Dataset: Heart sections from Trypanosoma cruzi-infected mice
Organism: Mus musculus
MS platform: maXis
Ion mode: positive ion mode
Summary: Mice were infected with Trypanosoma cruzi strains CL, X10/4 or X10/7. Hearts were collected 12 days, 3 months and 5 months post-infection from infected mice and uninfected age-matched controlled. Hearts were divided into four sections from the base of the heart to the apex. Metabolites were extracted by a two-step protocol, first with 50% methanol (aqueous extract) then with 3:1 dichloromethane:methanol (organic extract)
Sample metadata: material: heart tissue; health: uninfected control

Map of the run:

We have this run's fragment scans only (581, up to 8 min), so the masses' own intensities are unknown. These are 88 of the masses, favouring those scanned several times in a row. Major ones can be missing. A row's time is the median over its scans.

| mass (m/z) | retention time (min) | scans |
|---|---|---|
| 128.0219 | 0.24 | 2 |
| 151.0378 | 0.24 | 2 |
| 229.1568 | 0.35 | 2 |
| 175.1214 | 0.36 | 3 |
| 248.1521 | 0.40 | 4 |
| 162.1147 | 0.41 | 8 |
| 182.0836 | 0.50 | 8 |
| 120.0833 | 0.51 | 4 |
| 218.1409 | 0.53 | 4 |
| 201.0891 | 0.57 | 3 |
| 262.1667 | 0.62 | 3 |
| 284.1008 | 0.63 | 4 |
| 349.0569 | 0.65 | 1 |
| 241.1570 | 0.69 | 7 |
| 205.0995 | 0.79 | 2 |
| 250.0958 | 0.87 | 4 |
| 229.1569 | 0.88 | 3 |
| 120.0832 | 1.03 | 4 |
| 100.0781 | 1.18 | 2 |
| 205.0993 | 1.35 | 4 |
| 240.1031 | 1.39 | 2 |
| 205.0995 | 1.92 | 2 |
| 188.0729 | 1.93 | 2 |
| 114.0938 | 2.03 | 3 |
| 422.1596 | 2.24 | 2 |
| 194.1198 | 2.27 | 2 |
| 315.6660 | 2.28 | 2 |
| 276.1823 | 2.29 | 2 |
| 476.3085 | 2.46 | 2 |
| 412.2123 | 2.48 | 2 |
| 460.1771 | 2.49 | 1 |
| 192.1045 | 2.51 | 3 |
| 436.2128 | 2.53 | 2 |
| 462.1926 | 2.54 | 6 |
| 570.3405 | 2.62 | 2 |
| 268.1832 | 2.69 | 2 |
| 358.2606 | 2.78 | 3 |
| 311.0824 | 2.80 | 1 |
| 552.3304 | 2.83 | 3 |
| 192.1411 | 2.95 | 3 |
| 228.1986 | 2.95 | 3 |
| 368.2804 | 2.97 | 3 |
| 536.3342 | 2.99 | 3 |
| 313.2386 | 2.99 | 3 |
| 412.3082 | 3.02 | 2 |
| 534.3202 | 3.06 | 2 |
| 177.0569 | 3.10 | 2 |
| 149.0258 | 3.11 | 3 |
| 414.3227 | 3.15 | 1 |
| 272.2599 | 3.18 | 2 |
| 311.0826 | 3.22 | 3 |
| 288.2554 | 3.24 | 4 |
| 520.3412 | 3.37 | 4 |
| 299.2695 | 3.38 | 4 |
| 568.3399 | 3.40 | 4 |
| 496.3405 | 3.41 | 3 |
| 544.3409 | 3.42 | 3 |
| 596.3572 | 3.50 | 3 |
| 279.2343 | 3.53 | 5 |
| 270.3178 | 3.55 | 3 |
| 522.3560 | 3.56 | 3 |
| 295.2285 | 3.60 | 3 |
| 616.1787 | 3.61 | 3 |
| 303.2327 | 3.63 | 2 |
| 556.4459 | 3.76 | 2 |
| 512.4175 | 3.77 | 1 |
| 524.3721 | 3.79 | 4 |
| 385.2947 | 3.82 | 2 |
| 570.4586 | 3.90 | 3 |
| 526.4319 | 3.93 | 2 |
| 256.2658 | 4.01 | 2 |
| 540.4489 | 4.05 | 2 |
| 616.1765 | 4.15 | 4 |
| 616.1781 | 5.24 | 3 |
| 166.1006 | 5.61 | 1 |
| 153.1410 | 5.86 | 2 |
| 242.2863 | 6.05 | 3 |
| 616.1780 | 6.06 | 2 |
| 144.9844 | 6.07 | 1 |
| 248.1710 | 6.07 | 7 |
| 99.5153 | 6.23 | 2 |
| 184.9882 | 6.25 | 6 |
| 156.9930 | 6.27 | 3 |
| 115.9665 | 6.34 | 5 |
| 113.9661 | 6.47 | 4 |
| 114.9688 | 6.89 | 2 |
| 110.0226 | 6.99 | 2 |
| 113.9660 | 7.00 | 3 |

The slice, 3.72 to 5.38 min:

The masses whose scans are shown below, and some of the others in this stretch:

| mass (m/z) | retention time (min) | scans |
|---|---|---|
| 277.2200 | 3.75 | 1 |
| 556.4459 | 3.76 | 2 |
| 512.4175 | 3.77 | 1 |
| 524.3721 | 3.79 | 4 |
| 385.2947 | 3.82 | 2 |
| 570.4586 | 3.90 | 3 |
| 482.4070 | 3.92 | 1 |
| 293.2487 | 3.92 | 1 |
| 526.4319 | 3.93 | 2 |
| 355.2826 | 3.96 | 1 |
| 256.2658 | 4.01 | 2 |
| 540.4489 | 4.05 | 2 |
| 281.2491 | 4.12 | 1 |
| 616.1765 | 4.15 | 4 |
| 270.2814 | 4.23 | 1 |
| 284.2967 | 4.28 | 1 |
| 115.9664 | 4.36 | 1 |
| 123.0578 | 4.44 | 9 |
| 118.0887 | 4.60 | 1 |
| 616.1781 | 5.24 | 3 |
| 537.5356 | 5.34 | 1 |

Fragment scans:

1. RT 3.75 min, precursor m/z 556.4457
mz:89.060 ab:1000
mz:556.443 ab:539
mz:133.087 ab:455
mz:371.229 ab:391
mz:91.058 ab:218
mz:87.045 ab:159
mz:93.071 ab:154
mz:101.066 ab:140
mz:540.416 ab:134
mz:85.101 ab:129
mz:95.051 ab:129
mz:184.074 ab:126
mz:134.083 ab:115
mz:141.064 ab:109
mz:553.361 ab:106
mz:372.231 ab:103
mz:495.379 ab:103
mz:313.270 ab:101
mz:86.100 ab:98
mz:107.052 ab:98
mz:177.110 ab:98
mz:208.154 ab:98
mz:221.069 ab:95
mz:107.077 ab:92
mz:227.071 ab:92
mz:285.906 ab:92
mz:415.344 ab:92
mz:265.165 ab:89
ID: Tentative composition C28H62NO9+. Estimated probability 0.58.
Chance of each structure for C28H58O9 [M+NH4]+: Octaethylene glycol monododecyl ether, CCCCCCCCCCCCOCCOCCOCCOCCOCCOCCOCCOCCO: 0.47 | something else: 0.53
Annotated peaks: 85.101 C6H13+ | 87.045 C4H7O2+ | 89.060 C4H9O2+ | 93.071 C7H9+ | 133.087 C6H13O3+ | 208.154 C9H22NO4+ | 265.165 C12H25O6+ | 371.229 C16H35O9+ | 540.416 C27H58NO9+ (CH4 lost) | 556.443 precursor

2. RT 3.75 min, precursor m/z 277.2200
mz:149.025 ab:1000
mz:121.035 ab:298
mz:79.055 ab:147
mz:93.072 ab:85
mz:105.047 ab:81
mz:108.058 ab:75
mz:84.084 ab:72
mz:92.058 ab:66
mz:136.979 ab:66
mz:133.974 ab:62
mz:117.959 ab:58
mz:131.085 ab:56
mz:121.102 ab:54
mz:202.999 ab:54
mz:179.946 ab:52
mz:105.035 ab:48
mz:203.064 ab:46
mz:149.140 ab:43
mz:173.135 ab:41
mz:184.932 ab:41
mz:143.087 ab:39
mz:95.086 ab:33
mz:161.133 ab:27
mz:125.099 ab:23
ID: No confident match or formula.

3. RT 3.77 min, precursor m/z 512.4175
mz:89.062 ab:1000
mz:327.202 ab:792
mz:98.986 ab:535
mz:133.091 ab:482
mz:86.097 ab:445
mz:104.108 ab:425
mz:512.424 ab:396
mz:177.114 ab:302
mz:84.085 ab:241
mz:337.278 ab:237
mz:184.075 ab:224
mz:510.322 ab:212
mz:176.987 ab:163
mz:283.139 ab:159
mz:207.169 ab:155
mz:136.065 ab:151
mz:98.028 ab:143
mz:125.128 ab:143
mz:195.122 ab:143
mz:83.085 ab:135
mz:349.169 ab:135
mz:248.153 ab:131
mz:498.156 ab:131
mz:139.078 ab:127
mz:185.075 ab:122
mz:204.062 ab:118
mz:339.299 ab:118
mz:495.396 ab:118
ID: Fragments with one fitting formula: 104.108 C5H14NO+, 86.097 C5H12N+, 83.085 C6H11+.

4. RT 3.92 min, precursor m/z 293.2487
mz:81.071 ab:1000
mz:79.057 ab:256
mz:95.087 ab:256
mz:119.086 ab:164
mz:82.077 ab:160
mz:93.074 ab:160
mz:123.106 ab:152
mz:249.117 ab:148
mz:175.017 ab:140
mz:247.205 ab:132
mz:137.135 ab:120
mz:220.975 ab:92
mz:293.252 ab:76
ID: Ion C19H33O2+, likely [M+H]+ of C19H32O2; structure open. Estimated probability 0.74.
Annotated peaks: 81.071 C6H9+ | 95.087 C7H11+ | 119.086 C9H11+ | 247.205 C17H27O+ (C2H6O lost)

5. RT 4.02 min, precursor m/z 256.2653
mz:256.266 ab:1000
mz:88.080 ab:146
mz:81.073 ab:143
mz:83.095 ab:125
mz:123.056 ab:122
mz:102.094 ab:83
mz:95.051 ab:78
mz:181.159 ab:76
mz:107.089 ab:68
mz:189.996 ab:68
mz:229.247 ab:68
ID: The ion is C16H34NO+. A better scan would help confirm this.

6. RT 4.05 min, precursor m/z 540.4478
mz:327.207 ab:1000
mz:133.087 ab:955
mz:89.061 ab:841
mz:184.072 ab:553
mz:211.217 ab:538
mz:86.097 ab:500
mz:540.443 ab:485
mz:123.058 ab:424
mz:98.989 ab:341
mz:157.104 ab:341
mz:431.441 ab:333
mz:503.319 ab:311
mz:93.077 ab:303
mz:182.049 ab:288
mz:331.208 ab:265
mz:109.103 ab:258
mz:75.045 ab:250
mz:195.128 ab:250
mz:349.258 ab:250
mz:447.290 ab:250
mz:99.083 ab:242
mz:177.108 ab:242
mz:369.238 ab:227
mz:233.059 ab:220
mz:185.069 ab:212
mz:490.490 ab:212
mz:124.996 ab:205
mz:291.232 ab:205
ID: Fragments with one fitting formula: 86.097 C5H12N+, 75.045 C3H7O2+.

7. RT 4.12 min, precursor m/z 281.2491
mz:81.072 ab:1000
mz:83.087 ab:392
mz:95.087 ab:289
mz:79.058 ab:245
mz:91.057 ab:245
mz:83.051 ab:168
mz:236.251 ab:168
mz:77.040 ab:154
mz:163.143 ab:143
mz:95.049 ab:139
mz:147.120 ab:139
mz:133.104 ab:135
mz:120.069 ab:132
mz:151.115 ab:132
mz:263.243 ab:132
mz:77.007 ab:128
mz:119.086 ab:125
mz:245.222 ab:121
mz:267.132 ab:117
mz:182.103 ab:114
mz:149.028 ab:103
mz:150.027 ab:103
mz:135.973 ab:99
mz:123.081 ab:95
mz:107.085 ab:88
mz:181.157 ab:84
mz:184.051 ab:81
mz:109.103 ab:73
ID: Ion C18H33O2+, likely [M+H]+ of C18H32O2; structure open. Much of the strong signal is not assigned to this ion.

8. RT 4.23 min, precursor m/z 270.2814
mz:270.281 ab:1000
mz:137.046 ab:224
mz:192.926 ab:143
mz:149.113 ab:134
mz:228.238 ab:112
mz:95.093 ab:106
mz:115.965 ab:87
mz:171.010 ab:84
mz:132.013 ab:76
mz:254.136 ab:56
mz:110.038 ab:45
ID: Tentative composition C17H36NO+. A better scan would help confirm this.

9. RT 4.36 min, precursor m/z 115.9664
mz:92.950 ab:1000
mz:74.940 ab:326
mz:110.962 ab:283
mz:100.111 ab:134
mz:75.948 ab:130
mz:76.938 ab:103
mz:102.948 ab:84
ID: Reads as inorganic or metal-containing ion. Estimated probability 0.80.

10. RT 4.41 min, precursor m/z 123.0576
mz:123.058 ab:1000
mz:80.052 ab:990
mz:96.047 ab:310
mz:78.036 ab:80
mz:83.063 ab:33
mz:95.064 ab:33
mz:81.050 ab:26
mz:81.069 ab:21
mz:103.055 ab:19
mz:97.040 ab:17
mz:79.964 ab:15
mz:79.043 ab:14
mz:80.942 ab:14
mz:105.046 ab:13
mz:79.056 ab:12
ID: Losses from the precursor: HCN to 96.047, HNCO to 80.052.

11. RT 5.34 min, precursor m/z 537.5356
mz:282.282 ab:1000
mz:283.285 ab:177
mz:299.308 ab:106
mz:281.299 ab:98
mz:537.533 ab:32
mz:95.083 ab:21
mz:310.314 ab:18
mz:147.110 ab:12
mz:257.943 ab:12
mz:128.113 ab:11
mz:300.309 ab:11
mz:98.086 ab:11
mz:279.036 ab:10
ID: Tentatively N-[2-(hexadecanoylamino)ethyl]hexadecanamide, CCCCCCCCCCCCCCCC(=O)NCCNC(=O)CCCCCCCCCCCCCCC or a related isomer (C34H68N2O2, [M+H]+). Estimated probability 0.68.
Annotated peaks: 282.282 C18H36NO+ | 299.308 C18H39N2O+ | 537.533 precursor

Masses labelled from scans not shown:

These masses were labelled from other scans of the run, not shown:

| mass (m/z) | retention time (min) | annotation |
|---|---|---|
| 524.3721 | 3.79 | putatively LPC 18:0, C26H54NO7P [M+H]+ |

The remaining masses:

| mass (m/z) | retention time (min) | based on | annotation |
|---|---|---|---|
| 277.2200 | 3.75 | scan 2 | unknown |
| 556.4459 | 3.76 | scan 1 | tentatively C28H62NO9+ |
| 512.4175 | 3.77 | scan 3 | unknown |
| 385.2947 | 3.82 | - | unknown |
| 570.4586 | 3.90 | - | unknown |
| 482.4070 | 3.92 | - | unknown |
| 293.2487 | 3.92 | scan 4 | probably C19H32O2 [M+H]+ |
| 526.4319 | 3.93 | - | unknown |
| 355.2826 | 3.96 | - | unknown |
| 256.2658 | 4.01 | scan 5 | probably C16H34NO+ |
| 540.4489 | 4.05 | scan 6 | unknown |
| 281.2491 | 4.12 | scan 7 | probably C18H32O2 [M+H]+ (the spectrum may be mixed) |
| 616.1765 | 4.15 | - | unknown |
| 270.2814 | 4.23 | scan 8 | tentatively C17H36NO+ |
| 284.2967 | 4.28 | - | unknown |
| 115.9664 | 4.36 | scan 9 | probably an inorganic or metal-containing ion |
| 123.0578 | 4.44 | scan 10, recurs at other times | unknown (perhaps background, or a peak's tail) |
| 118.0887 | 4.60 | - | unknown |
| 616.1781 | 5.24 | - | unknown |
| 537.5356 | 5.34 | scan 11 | tentatively N-[2-(hexadecanoylamino)ethyl]hexadecanamide or an isomer, C34H68N2O2 [M+H]+, usually a lab contaminant |